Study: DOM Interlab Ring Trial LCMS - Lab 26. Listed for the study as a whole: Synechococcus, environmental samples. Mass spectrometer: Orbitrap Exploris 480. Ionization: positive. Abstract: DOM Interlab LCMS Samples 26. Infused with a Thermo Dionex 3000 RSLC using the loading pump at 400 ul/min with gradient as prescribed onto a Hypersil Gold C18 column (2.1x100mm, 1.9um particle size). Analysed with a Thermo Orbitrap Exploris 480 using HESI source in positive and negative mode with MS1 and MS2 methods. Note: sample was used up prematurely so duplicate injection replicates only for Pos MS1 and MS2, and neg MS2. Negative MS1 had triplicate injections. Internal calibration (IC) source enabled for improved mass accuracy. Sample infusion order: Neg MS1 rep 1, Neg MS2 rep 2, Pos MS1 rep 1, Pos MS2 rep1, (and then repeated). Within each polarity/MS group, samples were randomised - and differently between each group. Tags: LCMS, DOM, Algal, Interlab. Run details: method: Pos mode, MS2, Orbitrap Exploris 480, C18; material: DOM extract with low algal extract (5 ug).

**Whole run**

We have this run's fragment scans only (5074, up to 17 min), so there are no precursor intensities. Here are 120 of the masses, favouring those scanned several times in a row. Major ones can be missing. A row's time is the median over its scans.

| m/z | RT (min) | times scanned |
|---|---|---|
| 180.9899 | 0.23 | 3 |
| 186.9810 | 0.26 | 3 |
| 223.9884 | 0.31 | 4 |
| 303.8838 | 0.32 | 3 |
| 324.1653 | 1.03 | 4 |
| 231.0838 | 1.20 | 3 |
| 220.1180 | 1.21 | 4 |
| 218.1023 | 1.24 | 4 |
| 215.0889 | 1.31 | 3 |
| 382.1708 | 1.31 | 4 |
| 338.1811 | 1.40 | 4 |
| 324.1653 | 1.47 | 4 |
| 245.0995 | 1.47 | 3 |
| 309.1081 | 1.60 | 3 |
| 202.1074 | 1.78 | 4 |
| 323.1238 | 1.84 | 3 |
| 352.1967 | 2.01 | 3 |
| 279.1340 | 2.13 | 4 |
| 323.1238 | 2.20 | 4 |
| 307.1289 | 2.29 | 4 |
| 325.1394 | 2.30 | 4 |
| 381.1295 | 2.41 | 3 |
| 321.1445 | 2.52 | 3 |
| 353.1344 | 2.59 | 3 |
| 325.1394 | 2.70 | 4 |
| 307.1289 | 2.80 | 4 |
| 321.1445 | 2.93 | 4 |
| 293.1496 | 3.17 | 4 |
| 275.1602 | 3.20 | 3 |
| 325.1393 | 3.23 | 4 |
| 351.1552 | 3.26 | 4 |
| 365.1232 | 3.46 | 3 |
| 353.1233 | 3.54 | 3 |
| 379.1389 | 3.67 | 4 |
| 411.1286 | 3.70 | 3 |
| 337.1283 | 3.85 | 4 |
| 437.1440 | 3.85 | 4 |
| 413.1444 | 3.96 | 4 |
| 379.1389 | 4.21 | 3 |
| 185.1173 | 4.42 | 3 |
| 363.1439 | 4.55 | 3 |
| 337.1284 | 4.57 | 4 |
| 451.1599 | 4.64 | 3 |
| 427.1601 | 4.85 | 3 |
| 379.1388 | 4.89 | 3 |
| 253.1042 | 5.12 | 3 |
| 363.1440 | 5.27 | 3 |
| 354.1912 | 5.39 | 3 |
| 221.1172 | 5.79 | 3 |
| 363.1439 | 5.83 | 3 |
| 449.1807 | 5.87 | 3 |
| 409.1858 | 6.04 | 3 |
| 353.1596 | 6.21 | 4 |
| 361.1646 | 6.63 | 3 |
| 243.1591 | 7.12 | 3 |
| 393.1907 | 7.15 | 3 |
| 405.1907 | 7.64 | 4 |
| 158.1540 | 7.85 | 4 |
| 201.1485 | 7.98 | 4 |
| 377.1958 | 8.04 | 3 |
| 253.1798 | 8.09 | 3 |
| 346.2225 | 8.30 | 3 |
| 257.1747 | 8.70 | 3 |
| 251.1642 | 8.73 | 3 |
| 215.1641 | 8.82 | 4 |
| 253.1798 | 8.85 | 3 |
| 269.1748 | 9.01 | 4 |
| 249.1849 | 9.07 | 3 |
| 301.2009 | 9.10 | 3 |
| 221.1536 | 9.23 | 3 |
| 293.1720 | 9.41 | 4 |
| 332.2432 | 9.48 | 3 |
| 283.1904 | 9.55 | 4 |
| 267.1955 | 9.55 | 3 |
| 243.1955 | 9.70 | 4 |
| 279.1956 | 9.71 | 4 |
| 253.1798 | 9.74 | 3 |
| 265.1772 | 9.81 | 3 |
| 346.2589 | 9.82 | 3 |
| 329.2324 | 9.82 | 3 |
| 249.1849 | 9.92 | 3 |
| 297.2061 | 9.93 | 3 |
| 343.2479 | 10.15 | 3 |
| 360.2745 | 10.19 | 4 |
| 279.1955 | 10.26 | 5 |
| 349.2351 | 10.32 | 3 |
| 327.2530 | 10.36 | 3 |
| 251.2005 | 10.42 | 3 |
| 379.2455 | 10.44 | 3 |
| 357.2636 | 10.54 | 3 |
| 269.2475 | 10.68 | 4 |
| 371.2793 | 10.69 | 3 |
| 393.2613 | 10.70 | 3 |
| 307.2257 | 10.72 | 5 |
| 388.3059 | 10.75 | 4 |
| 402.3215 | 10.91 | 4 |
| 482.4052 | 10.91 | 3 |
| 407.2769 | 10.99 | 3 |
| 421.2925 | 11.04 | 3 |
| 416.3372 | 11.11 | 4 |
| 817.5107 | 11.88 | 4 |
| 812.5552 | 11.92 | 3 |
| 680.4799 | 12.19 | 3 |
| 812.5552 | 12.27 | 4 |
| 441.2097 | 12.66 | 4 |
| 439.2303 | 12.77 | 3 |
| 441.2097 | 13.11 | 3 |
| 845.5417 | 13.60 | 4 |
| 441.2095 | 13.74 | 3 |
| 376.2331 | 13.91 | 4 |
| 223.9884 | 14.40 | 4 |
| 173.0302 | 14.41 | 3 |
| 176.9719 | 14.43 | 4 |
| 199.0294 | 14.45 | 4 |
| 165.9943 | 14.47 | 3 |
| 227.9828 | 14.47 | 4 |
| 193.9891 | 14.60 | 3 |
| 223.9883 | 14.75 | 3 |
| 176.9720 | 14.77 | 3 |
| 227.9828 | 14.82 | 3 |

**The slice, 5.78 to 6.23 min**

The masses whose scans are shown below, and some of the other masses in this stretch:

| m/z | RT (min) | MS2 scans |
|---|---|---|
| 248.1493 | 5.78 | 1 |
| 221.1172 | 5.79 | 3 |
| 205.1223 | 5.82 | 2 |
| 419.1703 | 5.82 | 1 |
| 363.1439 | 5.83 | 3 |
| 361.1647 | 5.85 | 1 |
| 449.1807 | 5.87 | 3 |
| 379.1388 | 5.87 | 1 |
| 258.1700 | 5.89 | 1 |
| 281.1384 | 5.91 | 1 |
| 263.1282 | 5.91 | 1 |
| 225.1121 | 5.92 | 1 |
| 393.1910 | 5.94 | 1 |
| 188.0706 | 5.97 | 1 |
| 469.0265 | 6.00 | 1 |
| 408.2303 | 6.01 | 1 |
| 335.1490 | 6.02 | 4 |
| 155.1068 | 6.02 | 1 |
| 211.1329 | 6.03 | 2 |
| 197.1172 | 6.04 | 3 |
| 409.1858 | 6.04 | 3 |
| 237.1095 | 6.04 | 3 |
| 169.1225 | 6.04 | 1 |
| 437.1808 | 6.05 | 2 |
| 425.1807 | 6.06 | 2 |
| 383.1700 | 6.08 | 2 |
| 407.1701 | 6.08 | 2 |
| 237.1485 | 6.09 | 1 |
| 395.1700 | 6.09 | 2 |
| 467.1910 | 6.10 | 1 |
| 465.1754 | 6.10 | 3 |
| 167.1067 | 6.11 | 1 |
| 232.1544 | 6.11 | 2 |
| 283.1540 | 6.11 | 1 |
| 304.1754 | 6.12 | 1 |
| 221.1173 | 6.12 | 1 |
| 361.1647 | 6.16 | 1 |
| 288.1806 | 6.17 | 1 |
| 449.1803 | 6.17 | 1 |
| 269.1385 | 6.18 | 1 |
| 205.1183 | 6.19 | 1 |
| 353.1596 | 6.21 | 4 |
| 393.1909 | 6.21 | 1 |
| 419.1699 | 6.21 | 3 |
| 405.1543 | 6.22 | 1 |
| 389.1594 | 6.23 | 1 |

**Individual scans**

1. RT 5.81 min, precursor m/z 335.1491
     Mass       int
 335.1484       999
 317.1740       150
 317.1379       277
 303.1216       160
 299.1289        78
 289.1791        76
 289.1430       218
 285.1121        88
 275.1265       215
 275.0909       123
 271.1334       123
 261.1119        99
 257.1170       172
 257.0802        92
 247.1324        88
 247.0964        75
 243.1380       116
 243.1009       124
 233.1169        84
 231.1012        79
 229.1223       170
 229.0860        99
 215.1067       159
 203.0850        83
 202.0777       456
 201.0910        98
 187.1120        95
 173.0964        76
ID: The ion is C18H23O6+.
Fragment ions: 335.1484 precursor | 317.1379 C18H21O5+ (H2O lost) | 289.1430 C17H21O4+ (CH2O2 lost) | 285.1121 C17H17O4+ | 275.0909 C15H15O5+ (C3H8O lost) | 271.1334 C17H19O3+ (CH2O2 + H2O lost) | 261.1119 C15H17O4+ (C3H6O2 lost) | 257.1170 C16H17O3+ (C2H6O3 lost) | 257.0802 C15H13O4+ | 247.1324 C15H19O3+ (C3H4O3 lost) | 247.0964 C14H15O4+ (C4H8O2 lost) | 243.1380 C16H19O2+ (C2H4O4 lost) | 243.1009 C15H15O3+ (C3H8O3 lost) | 233.1169 C14H17O3+ (C4H6O3 lost) | 231.1012 C14H15O3+ (C4H8O3 lost) | 229.1223 C15H17O2+ (C3H6O4 lost) | 229.0860 C14H13O3+ (C4H10O3 lost) | 215.1067 C14H15O2+ (C4H8O4 lost) | 201.0910 C13H13O2+ (C5H10O4 lost) | 187.1120 C13H15O+ (C5H8O5 lost) | 173.0964 C12H13O+ (C6H10O5 lost)

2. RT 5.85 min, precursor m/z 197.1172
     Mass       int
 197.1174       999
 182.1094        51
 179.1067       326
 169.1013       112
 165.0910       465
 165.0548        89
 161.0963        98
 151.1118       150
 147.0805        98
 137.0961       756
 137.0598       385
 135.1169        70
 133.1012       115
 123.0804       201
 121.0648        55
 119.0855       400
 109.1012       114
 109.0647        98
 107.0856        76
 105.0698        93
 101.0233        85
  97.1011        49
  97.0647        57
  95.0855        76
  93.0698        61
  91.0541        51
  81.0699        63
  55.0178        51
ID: The ion is C11H17O3+.
Fragment ions: 197.1174 precursor | 179.1067 C11H15O2+ (H2O lost) | 165.0910 C10H13O2+ (CH4O lost) | 161.0963 C11H13O+ (2 H2O lost) | 151.1118 C10H15O+ (CH2O2 lost) | 147.0805 C10H11O+ | 137.0961 C9H13O+ (C2H4O2 lost) | 137.0598 C8H9O2+ (C3H8O lost) | 135.1169 C10H15+ (CH2O3 lost) | 133.1012 C10H13+ (CH2O2 + H2O lost) | 121.0648 C8H9O+ (C3H8O2 lost) | 119.0855 C9H11+ (C2H6O3 lost) | 109.1012 C8H13+ (C3H4O3 lost) | 109.0647 C7H9O+ (C4H8O2 lost) | 107.0856 C8H11+ (C3H6O3 lost) | 105.0698 C8H9+ (C3H8O3 lost) | 101.0233 C4H5O3+ (C7H12 lost) | 97.1011 C7H13+ (C4H4O3 lost) | 97.0647 C6H9O+ (C5H8O2 lost) | 95.0855 C7H11+ (C4H6O3 lost) | 93.0698 C7H9+ (C4H8O3 lost) | 91.0541 C7H7+ (C4H10O3 lost) | 81.0699 C6H9+ (C5H8O3 lost) | 55.0178 C3H3O+ (C8H14O2 lost)

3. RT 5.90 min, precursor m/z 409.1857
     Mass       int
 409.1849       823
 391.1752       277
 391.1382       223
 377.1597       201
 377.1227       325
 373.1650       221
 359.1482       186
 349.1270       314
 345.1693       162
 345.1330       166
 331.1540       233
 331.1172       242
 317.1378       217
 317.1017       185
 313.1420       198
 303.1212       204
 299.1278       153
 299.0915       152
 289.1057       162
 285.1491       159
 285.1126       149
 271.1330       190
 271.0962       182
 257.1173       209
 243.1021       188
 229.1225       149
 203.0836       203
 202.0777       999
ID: Likely formula C21H28O8 ([M+H]+, ion C21H29O8+).
Fragment ions: 409.1849 precursor | 391.1752 C21H27O7+ (H2O lost) | 377.1597 C20H25O7+ (CH4O lost) | 373.1650 C21H25O6+ (2 H2O lost) | 359.1482 C20H23O6+ | 345.1693 C20H25O5+ (CH2O2 + H2O lost) | 345.1330 C19H21O6+ | 331.1540 C19H23O5+ (C2H6O3 lost) | 331.1172 C18H19O6+ | 317.1378 C18H21O5+ (C3H8O3 lost) | 299.1278 C18H19O4+ | 285.1491 C18H21O3+ (C3H8O5 lost) | 271.1330 C17H19O3+ (C4H10O5 lost) | 257.1173 C16H17O3+ (C5H12O5 lost) | 243.1021 C15H15O3+ (C6H14O5 lost) | 229.1225 C15H17O2+ (C6H12O6 lost)

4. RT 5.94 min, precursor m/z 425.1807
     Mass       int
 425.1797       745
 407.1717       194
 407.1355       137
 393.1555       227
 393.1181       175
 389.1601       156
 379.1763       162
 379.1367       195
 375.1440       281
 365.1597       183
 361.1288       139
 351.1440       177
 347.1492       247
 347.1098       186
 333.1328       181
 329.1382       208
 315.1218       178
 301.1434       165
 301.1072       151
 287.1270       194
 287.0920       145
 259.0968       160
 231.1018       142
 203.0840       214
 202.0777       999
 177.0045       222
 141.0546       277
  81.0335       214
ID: Likely formula C21H28O9 ([M+H]+, ion C21H29O9+).
Fragment ions: 425.1797 precursor | 393.1555 C20H25O8+ (CH4O lost) | 389.1601 C21H25O7+ (2 H2O lost) | 375.1440 C20H23O7+ | 365.1597 C19H25O7+ (C2H4O2 lost) | 361.1288 C19H21O7+ | 351.1440 C18H23O7+ (C3H6O2 lost) | 347.1492 C19H23O6+ (C2H6O3 lost) | 333.1328 C18H21O6+ (C3H8O3 lost) | 329.1382 C19H21O5+ | 315.1218 C18H19O5+ | 301.1434 C18H21O4+ (C3H8O5 lost) | 287.1270 C17H19O4+ (C4H10O5 lost) | 259.0968 C15H15O4+ (C6H14O5 lost) | 231.1018 C14H15O3+ (C7H14O6 lost) | 141.0546 C7H9O3+ | 81.0335 C5H5O+

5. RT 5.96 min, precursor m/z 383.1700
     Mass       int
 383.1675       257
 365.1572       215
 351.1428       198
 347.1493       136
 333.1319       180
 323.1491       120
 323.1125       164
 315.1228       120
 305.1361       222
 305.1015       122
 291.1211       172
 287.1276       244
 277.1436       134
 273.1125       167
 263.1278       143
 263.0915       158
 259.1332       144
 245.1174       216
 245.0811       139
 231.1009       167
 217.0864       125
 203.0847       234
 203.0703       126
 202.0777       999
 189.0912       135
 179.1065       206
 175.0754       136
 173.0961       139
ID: Likely formula C19H26O8 ([M+H]+, ion C19H27O8+).
Fragment ions: 383.1675 precursor | 351.1428 C18H23O7+ (CH4O lost) | 347.1493 C19H23O6+ (2 H2O lost) | 323.1491 C17H23O6+ (C2H4O2 lost) | 323.1125 C16H19O7+ (C3H8O lost) | 315.1228 C18H19O5+ | 305.1015 C16H17O6+ | 287.1276 C17H19O4+ | 277.1436 C16H21O4+ (C3H6O4 lost) | 273.1125 C16H17O4+ | 263.1278 C15H19O4+ (C4H8O4 lost) | 263.0915 C14H15O5+ (C5H12O3 lost) | 259.1332 C16H19O3+ (C3H8O5 lost) | 245.1174 C15H17O3+ (C4H10O5 lost) | 231.1009 C14H15O3+ (C5H12O5 lost) | 217.0864 C13H13O3+ (C6H14O5 lost) | 189.0912 C12H13O2+ (C7H14O6 lost) | 179.1065 C11H15O2+ | 175.0754 C11H11O2+ | 173.0961 C12H13O+

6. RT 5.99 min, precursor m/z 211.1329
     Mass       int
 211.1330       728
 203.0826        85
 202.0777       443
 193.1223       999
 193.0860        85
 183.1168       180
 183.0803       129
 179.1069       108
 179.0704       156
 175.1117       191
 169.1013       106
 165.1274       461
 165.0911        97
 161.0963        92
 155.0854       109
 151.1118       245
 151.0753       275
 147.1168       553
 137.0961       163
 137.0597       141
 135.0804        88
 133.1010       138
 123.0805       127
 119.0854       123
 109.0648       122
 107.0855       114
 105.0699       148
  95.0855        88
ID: The ion is C12H19O3+.
Fragment ions: 211.1330 precursor | 193.1223 C12H17O2+ (H2O lost) | 179.1069 C11H15O2+ (CH4O lost) | 175.1117 C12H15O+ (2 H2O lost) | 165.1274 C11H17O+ (CH2O2 lost) | 165.0911 C10H13O2+ (C2H6O lost) | 161.0963 C11H13O+ | 151.1118 C10H15O+ (C2H4O2 lost) | 151.0753 C9H11O2+ (C3H8O lost) | 147.1168 C11H15+ (CH2O2 + H2O lost) | 137.0961 C9H13O+ (C3H6O2 lost) | 137.0597 C8H9O2+ (C4H10O lost) | 135.0804 C9H11O+ (C3H8O2 lost) | 133.1010 C10H13+ (C2H6O3 lost) | 119.0854 C9H11+ (C3H8O3 lost) | 109.0648 C7H9O+ (C5H10O2 lost) | 107.0855 C8H11+ (C4H8O3 lost) | 105.0699 C8H9+ (C4H10O3 lost) | 95.0855 C7H11+ (C5H8O3 lost)

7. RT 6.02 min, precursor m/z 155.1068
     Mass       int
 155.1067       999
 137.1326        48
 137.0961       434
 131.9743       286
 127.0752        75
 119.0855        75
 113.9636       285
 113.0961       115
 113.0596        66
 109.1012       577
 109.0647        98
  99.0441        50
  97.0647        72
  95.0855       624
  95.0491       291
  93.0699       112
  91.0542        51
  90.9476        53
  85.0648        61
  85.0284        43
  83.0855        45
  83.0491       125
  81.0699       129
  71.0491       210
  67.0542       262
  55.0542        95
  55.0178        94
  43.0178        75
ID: The ion is C9H15O2+.
Fragment ions: 155.1067 precursor | 137.0961 C9H13O+ (H2O lost) | 127.0752 C7H11O2+ (C2H4 lost) | 119.0855 C9H11+ (2 H2O lost) | 113.0961 C7H13O+ (C2H2O lost) | 113.0596 C6H9O2+ (C3H6 lost) | 109.1012 C8H13+ (CH2O2 lost) | 109.0647 C7H9O+ (C2H6O lost) | 99.0441 C5H7O2+ (C4H8 lost) | 97.0647 C6H9O+ (C3H6O lost) | 95.0855 C7H11+ (C2H4O2 lost) | 95.0491 C6H7O+ (C3H8O lost) | 93.0699 C7H9+ (C2H6O2 lost) | 91.0542 C7H7+ | 85.0648 C5H9O+ (C4H6O lost) | 85.0284 C4H5O2+ (C5H10 lost) | 83.0855 C6H11+ (C3H4O2 lost) | 83.0491 C5H7O+ (C4H8O lost) | 81.0699 C6H9+ (C3H6O2 lost) | 71.0491 C4H7O+ (C5H8O lost) | 67.0542 C5H7+ (C4H8O2 lost) | 55.0542 C4H7+ (C5H8O2 lost) | 55.0178 C3H3O+ (C6H12O lost) | 43.0178 C2H3O+ (C7H12O lost)

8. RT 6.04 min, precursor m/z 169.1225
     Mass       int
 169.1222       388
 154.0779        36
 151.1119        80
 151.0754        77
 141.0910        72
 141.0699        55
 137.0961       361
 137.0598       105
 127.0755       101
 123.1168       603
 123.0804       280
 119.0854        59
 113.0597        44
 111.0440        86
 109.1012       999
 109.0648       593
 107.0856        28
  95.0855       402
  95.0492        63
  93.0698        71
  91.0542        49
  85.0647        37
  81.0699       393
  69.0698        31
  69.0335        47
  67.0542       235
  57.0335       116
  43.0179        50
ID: The ion is C10H17O2+.
Fragment ions: 169.1222 precursor | 151.1119 C10H15O+ (H2O lost) | 141.0910 C8H13O2+ (C2H4 lost) | 137.0961 C9H13O+ (CH4O lost) | 127.0755 C7H11O2+ (C3H6 lost) | 123.1168 C9H15+ (CH2O2 lost) | 119.0854 C9H11+ | 113.0597 C6H9O2+ (C4H8 lost) | 111.0440 C6H7O2+ (C4H10 lost) | 109.1012 C8H13+ (C2H4O2 lost) | 109.0648 C7H9O+ (C3H8O lost) | 95.0855 C7H11+ (C3H6O2 lost) | 95.0492 C6H7O+ (C4H10O lost) | 93.0698 C7H9+ (C3H8O2 lost) | 91.0542 C7H7+ | 81.0699 C6H9+ (C4H8O2 lost) | 69.0335 C4H5O+ (C6H12O lost) | 67.0542 C5H7+ (C5H10O2 lost) | 57.0335 C3H5O+ (C7H12O lost) | 43.0179 C2H3O+ (C8H14O lost)

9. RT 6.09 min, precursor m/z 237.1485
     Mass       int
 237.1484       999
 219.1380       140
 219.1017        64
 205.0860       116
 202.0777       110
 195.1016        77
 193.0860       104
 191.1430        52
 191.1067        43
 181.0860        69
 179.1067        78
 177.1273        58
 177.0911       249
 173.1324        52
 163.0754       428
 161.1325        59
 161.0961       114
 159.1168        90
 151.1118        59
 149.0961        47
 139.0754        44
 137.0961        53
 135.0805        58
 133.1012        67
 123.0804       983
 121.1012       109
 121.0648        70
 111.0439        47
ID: The ion is C14H21O3+.
Fragment ions: 237.1484 precursor | 219.1380 C14H19O2+ (H2O lost) | 195.1016 C11H15O3+ (C3H6 lost) | 193.0860 C11H13O3+ (C3H8 lost) | 191.1430 C13H19O+ (CH2O2 lost) | 191.1067 C12H15O2+ (C2H6O lost) | 181.0860 C10H13O3+ (C4H8 lost) | 179.1067 C11H15O2+ (C3H6O lost) | 177.1273 C12H17O+ (C2H4O2 lost) | 177.0911 C11H13O2+ (C3H8O lost) | 173.1324 C13H17+ (CH2O2 + H2O lost) | 163.0754 C10H11O2+ (C4H10O lost) | 161.1325 C12H17+ (C2H4O3 lost) | 161.0961 C11H13O+ (C3H8O2 lost) | 159.1168 C12H15+ (C2H6O3 lost) | 151.1118 C10H15O+ (C4H6O2 lost) | 149.0961 C10H13O+ (C4H8O2 lost) | 139.0754 C8H11O2+ (C6H10O lost) | 137.0961 C9H13O+ (C5H8O2 lost) | 135.0805 C9H11O+ (C5H10O2 lost) | 133.1012 C10H13+ (C4H8O3 lost) | 121.1012 C9H13+ (C5H8O3 lost) | 121.0648 C8H9O+ (C6H12O2 lost) | 111.0439 C6H7O2+ (C8H14O lost)

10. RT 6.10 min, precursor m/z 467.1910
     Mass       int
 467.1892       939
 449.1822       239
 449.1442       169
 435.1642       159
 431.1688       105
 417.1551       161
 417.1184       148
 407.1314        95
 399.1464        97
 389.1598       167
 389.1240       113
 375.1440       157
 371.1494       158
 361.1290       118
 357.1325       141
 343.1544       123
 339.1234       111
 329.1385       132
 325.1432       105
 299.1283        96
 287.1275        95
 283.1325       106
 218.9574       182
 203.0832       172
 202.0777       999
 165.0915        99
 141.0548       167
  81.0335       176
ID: Ion formula probably C23H31O10+.
Fragment ions: 467.1892 precursor | 435.1642 C22H27O9+ (CH4O lost) | 431.1688 C23H27O8+ (2 H2O lost) | 417.1551 C22H25O8+ | 389.1598 C21H25O7+ (C2H6O3 lost) | 389.1240 C20H21O8+ | 375.1440 C20H23O7+ (C3H8O3 lost) | 371.1494 C21H23O6+ | 361.1290 C19H21O7+ (C4H10O3 lost) | 357.1325 C20H21O6+ | 343.1544 C20H23O5+ (C3H8O5 lost) | 339.1234 C20H19O5+ | 329.1385 C19H21O5+ (C4H10O5 lost) | 325.1432 C20H21O4+ | 299.1283 C18H19O4+ (C5H12O6 lost) | 287.1275 C17H19O4+ (C6H12O6 lost) | 283.1325 C18H19O3+ (C5H12O7 lost) | 165.0915 C10H13O2+ | 141.0548 C7H9O3+ | 81.0335 C5H5O+

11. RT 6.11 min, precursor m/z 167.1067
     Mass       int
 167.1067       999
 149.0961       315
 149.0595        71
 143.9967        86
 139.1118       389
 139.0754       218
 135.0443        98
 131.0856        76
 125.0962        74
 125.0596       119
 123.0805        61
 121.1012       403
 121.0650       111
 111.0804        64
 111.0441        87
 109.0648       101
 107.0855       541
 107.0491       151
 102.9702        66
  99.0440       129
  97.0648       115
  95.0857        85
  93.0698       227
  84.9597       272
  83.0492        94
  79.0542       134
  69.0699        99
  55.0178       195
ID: Likely formula C10H14O2 ([M+H]+, ion C10H15O2+).
Fragment ions: 167.1067 precursor | 149.0961 C10H13O+ (H2O lost) | 139.1118 C9H15O+ (CO lost) | 139.0754 C8H11O2+ (C2H4 lost) | 131.0856 C10H11+ (2 H2O lost) | 125.0962 C8H13O+ (C2H2O lost) | 125.0596 C7H9O2+ (C3H6 lost) | 121.1012 C9H13+ (CH2O2 lost) | 121.0650 C8H9O+ (C2H6O lost) | 111.0804 C7H11O+ (C3H4O lost) | 111.0441 C6H7O2+ (C4H8 lost) | 109.0648 C7H9O+ (C3H6O lost) | 107.0855 C8H11+ (C2H4O2 lost) | 107.0491 C7H7O+ (C3H8O lost) | 99.0440 C5H7O2+ (C5H8 lost) | 97.0648 C6H9O+ (C4H6O lost) | 95.0857 C7H11+ (C3H4O2 lost) | 93.0698 C7H9+ (C3H6O2 lost) | 83.0492 C5H7O+ (C5H8O lost) | 79.0542 C6H7+ (C4H8O2 lost) | 69.0699 C5H9+ (C5H6O2 lost) | 55.0178 C3H3O+ (C7H12O lost)

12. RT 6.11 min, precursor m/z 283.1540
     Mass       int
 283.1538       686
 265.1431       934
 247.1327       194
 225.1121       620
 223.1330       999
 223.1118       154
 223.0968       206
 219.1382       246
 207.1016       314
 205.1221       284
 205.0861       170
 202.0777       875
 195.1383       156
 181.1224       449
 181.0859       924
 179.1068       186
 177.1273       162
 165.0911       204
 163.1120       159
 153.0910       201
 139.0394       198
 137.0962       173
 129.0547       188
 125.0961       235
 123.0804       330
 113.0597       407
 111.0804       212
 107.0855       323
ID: The ion is C15H23O5+.
Fragment ions: 283.1538 precursor | 265.1431 C15H21O4+ (H2O lost) | 247.1327 C15H19O3+ (2 H2O lost) | 225.1121 C12H17O4+ (C3H6O lost) | 223.1330 C13H19O3+ (C2H4O2 lost) | 223.0968 C12H15O4+ (C3H8O lost) | 219.1382 C14H19O2+ (CH2O2 + H2O lost) | 207.1016 C12H15O3+ (C3H8O2 lost) | 205.1221 C13H17O2+ (C2H6O3 lost) | 205.0861 C12H13O3+ | 195.1383 C12H19O2+ (C3H4O3 lost) | 181.1224 C11H17O2+ (C4H6O3 lost) | 181.0859 C10H13O3+ (C5H10O2 lost) | 179.1068 C11H15O2+ (C4H8O3 lost) | 177.1273 C12H17O+ (C3H6O4 lost) | 165.0911 C10H13O2+ (C5H10O3 lost) | 163.1120 C11H15O+ (C4H8O4 lost) | 153.0910 C9H13O2+ (C6H10O3 lost) | 139.0394 C7H7O3+ (C8H16O2 lost) | 137.0962 C9H13O+ (C6H10O4 lost) | 129.0547 C6H9O3+ (C9H14O2 lost) | 125.0961 C8H13O+ (C7H10O4 lost) | 113.0597 C6H9O2+ (C9H14O3 lost) | 111.0804 C7H11O+ (C8H12O4 lost) | 107.0855 C8H11+ (C7H12O5 lost)

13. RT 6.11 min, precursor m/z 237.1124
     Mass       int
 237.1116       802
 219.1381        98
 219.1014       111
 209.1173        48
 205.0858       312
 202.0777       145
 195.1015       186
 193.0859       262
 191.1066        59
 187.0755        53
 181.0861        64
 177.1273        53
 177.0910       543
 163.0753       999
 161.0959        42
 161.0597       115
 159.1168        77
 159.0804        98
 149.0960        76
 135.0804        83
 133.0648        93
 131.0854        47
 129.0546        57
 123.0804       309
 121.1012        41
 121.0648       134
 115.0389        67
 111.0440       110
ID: The ion is C13H17O4+.
Fragment ions: 237.1116 precursor | 219.1014 C13H15O3+ (H2O lost) | 209.1173 C12H17O3+ (CO lost) | 205.0858 C12H13O3+ (CH4O lost) | 195.1015 C11H15O3+ (C2H2O lost) | 193.0859 C11H13O3+ (C2H4O lost) | 191.1066 C12H15O2+ (CH2O2 lost) | 187.0755 C12H11O2+ | 181.0861 C10H13O3+ (C3H4O lost) | 177.0910 C11H13O2+ (C2H4O2 lost) | 163.0753 C10H11O2+ (C3H6O2 lost) | 161.0959 C11H13O+ (C2H4O3 lost) | 161.0597 C10H9O2+ (C3H8O2 lost) | 159.1168 C12H15+ (CH2O4 lost) | 159.0804 C11H11O+ (C2H6O3 lost) | 149.0960 C10H13O+ (C3H4O3 lost) | 135.0804 C9H11O+ (C4H6O3 lost) | 133.0648 C9H9O+ (C4H8O3 lost) | 131.0854 C10H11+ (C3H6O4 lost) | 129.0546 C6H9O3+ (C7H8O lost) | 121.1012 C9H13+ (C4H4O4 lost) | 121.0648 C8H9O+ (C5H8O3 lost) | 115.0389 C5H7O3+ (C8H10O lost) | 111.0440 C6H7O2+ (C7H10O2 lost)

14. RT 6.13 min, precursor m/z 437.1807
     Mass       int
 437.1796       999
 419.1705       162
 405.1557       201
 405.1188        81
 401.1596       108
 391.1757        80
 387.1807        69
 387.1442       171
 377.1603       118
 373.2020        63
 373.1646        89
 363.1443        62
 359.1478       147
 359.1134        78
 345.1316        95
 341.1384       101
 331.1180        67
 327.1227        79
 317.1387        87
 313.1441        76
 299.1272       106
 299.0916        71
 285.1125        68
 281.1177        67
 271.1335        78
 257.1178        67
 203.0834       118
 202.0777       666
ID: The ion is C22H29O9+.
Fragment ions: 437.1796 precursor | 419.1705 C22H27O8+ (H2O lost) | 401.1596 C22H25O7+ (2 H2O lost) | 391.1757 C21H27O7+ (CH2O2 lost) | 387.1442 C21H23O7+ | 377.1603 C20H25O7+ (C2H4O2 lost) | 373.1646 C21H25O6+ (CH2O2 + H2O lost) | 363.1443 C19H23O7+ (C3H6O2 lost) | 359.1478 C20H23O6+ (C2H6O3 lost) | 359.1134 C19H19O7+ | 341.1384 C20H21O5+ | 331.1180 C18H19O6+ (C4H10O3 lost) | 327.1227 C19H19O5+ | 317.1387 C18H21O5+ (C4H8O4 lost) | 313.1441 C19H21O4+ (C3H8O5 lost) | 299.1272 C18H19O4+ (C4H10O5 lost) | 285.1125 C17H17O4+ (C5H12O5 lost) | 271.1335 C17H19O3+ (C5H10O6 lost) | 257.1178 C16H17O3+ (C6H12O6 lost)

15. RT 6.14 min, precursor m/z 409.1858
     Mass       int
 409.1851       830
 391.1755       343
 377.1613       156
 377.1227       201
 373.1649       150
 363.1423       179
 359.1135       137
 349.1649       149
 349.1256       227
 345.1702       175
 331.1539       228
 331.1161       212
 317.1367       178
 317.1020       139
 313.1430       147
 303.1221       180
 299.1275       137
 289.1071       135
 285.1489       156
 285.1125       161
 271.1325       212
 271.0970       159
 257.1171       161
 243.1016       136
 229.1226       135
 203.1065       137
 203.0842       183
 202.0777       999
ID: Likely formula C21H28O8 ([M+H]+, ion C21H29O8+).
Fragment ions: 409.1851 precursor | 391.1755 C21H27O7+ (H2O lost) | 373.1649 C21H25O6+ (2 H2O lost) | 349.1649 C19H25O6+ (C2H4O2 lost) | 345.1702 C20H25O5+ (CH2O2 + H2O lost) | 331.1539 C19H23O5+ (C2H6O3 lost) | 313.1430 C19H21O4+ | 303.1221 C17H19O5+ (C4H10O3 lost) | 299.1275 C18H19O4+ | 289.1071 C16H17O5+ (C5H12O3 lost) | 285.1489 C18H21O3+ (C3H8O5 lost) | 271.1325 C17H19O3+ (C4H10O5 lost) | 257.1171 C16H17O3+ (C5H12O5 lost) | 243.1016 C15H15O3+ (C6H14O5 lost) | 229.1226 C15H17O2+ (C6H12O6 lost) | 203.1065 C13H15O2+

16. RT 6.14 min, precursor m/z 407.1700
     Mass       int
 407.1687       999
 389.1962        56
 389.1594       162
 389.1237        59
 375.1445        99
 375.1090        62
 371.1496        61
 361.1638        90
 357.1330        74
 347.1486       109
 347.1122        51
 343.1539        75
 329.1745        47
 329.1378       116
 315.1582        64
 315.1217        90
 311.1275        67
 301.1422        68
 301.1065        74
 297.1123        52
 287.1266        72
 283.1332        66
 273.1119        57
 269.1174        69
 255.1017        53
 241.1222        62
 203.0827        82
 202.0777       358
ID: The ion is C21H27O8+.
Fragment ions: 407.1687 precursor | 389.1594 C21H25O7+ (H2O lost) | 375.1445 C20H23O7+ (CH4O lost) | 371.1496 C21H23O6+ (2 H2O lost) | 361.1638 C20H25O6+ (CH2O2 lost) | 357.1330 C20H21O6+ | 347.1486 C19H23O6+ (C2H4O2 lost) | 347.1122 C18H19O7+ (C3H8O lost) | 343.1539 C20H23O5+ (CH2O2 + H2O lost) | 329.1745 C20H25O4+ (CH2O4 lost) | 329.1378 C19H21O5+ (C2H6O3 lost) | 315.1582 C19H23O4+ (C2H4O4 lost) | 315.1217 C18H19O5+ (C3H8O3 lost) | 311.1275 C19H19O4+ | 301.1065 C17H17O5+ (C4H10O3 lost) | 297.1123 C18H17O4+ | 283.1332 C18H19O3+ (C3H8O5 lost) | 273.1119 C16H17O4+ (C5H10O4 lost) | 269.1174 C17H17O3+ (C4H10O5 lost) | 255.1017 C16H15O3+ (C5H12O5 lost) | 241.1222 C16H17O2+ (C5H10O6 lost)

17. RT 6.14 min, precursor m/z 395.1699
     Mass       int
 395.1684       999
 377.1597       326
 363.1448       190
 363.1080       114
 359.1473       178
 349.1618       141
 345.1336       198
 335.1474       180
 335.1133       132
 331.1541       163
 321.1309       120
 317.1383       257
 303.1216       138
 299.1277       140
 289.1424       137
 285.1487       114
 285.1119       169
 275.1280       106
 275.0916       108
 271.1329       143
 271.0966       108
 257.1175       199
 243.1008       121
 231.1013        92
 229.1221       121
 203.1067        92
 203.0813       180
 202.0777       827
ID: Likely formula C20H26O8 ([M+H]+, ion C20H27O8+).
Fragment ions: 395.1684 precursor | 377.1597 C20H25O7+ (H2O lost) | 363.1448 C19H23O7+ (CH4O lost) | 345.1336 C19H21O6+ | 335.1133 C17H19O7+ (C3H8O lost) | 331.1541 C19H23O5+ (CH2O2 + H2O lost) | 317.1383 C18H21O5+ (C2H6O3 lost) | 299.1277 C18H19O4+ | 289.1424 C17H21O4+ (C3H6O4 lost) | 285.1487 C18H21O3+ (C2H6O5 lost) | 285.1119 C17H17O4+ | 275.1280 C16H19O4+ (C4H8O4 lost) | 275.0916 C15H15O5+ (C5H12O3 lost) | 271.1329 C17H19O3+ (C3H8O5 lost) | 257.1175 C16H17O3+ (C4H10O5 lost) | 243.1008 C15H15O3+ (C5H12O5 lost) | 231.1013 C14H15O3+ (C6H12O5 lost) | 229.1221 C15H17O2+ (C5H10O6 lost) | 203.1067 C13H15O2+ (C7H12O6 lost)

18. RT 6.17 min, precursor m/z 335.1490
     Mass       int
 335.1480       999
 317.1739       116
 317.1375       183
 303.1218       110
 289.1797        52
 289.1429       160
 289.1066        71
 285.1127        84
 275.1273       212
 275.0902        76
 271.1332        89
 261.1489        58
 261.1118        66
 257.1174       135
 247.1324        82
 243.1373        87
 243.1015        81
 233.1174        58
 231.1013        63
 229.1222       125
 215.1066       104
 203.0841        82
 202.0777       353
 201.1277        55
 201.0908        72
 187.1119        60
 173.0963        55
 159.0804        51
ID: The ion is C18H23O6+.
Fragment ions: 335.1480 precursor | 317.1375 C18H21O5+ (H2O lost) | 303.1218 C17H19O5+ (CH4O lost) | 289.1429 C17H21O4+ (CH2O2 lost) | 289.1066 C16H17O5+ (C2H6O lost) | 285.1127 C17H17O4+ | 275.1273 C16H19O4+ (C2H4O2 lost) | 271.1332 C17H19O3+ (CH2O2 + H2O lost) | 261.1489 C16H21O3+ (C2H2O3 lost) | 261.1118 C15H17O4+ (C3H6O2 lost) | 257.1174 C16H17O3+ (C2H6O3 lost) | 247.1324 C15H19O3+ (C3H4O3 lost) | 243.1373 C16H19O2+ (C2H4O4 lost) | 243.1015 C15H15O3+ (C3H8O3 lost) | 233.1174 C14H17O3+ (C4H6O3 lost) | 231.1013 C14H15O3+ (C4H8O3 lost) | 229.1222 C15H17O2+ (C3H6O4 lost) | 215.1066 C14H15O2+ (C4H8O4 lost) | 201.1277 C14H17O+ (C4H6O5 lost) | 201.0908 C13H13O2+ (C5H10O4 lost) | 187.1119 C13H15O+ (C5H8O5 lost) | 173.0963 C12H13O+ (C6H10O5 lost) | 159.0804 C11H11O+ (C7H12O5 lost)

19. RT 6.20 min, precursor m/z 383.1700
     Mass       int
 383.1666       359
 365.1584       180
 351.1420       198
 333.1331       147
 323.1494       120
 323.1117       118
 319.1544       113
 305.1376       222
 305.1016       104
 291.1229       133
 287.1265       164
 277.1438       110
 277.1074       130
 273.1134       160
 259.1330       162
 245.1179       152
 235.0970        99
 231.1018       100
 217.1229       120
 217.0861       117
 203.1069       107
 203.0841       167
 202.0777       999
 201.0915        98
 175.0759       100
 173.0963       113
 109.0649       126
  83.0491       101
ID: Likely formula C19H26O8 ([M+H]+, ion C19H27O8+).
Fragment ions: 383.1666 precursor | 365.1584 C19H25O7+ (H2O lost) | 333.1331 C18H21O6+ | 323.1494 C17H23O6+ (C2H4O2 lost) | 323.1117 C16H19O7+ (C3H8O lost) | 319.1544 C18H23O5+ (CH2O2 + H2O lost) | 305.1376 C17H21O5+ (C2H6O3 lost) | 305.1016 C16H17O6+ | 291.1229 C16H19O5+ (C3H8O3 lost) | 277.1438 C16H21O4+ (C3H6O4 lost) | 277.1074 C15H17O5+ (C4H10O3 lost) | 259.1330 C16H19O3+ (C3H8O5 lost) | 245.1179 C15H17O3+ (C4H10O5 lost) | 235.0970 C13H15O4+ (C6H12O4 lost) | 231.1018 C14H15O3+ (C5H12O5 lost) | 217.1229 C14H17O2+ (C5H10O6 lost) | 217.0861 C13H13O3+ (C6H14O5 lost) | 203.1069 C13H15O2+ (C6H12O6 lost) | 201.0915 C13H13O2+ (C6H14O6 lost) | 175.0759 C11H11O2+ | 173.0963 C12H13O+ | 109.0649 C7H9O+ | 83.0491 C5H7O+

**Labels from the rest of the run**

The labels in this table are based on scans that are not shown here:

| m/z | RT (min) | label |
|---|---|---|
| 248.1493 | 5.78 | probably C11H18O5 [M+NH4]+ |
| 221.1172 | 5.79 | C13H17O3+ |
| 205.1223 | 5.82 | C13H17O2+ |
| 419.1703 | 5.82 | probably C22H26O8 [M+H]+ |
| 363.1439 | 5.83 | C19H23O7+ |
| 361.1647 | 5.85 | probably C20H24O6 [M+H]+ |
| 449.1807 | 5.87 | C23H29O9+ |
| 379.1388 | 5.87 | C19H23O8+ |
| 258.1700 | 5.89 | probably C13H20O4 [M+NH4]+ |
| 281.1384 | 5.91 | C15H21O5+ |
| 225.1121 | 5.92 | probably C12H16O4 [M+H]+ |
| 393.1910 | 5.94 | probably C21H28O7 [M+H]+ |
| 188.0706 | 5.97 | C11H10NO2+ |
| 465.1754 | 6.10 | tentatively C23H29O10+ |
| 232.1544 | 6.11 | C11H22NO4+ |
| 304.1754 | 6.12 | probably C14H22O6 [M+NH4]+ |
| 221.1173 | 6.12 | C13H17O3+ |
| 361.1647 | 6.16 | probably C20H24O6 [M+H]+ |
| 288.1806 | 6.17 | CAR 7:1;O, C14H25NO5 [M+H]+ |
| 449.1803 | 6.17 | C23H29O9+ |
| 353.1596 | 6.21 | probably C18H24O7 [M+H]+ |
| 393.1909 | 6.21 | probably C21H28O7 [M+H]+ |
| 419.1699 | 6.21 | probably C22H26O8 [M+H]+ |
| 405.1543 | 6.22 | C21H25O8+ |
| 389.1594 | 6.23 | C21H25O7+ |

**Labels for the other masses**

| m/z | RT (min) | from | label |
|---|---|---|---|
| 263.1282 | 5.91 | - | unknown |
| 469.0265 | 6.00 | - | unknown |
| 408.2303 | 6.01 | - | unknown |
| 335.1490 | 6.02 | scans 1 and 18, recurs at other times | C18H23O6+ (perhaps background, or a peak's tail) |
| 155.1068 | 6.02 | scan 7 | C9H15O2+ |
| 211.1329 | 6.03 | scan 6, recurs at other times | C12H19O3+ (perhaps background, or a peak's tail) |
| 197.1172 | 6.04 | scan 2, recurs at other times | C11H17O3+ (perhaps background, or a peak's tail) |
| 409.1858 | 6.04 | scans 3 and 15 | probably C21H28O8 [M+H]+ |
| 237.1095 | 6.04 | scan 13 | C13H17O4+ |
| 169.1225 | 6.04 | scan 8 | C10H17O2+ |
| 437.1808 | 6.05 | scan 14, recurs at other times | C22H29O9+ (perhaps background, or a peak's tail) |
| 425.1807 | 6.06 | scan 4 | probably C21H28O9 [M+H]+ |
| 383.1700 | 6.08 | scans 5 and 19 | probably C19H26O8 [M+H]+ |
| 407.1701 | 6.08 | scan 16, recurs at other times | C21H27O8+ (perhaps background, or a peak's tail) |
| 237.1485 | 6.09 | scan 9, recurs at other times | C14H21O3+ (perhaps background, or a peak's tail) |
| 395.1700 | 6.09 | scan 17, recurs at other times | probably C20H26O8 [M+H]+ (perhaps background, or a peak's tail) |
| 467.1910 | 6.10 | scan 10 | tentatively C23H31O10+ |
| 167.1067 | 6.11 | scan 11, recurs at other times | probably C10H14O2 [M+H]+ (perhaps background, or a peak's tail) |
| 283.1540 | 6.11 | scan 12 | C15H23O5+ |
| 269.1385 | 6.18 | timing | probably [M+H-H2O]+ of the molecule that gives 304.1754 (C14H22O6) |
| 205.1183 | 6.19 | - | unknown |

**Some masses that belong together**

- At 6.12 min, 2 masses probably come from one molecule, C14H22O6: 304.1754 [M+NH4]+ and 269.1385 [M+H-H2O]+.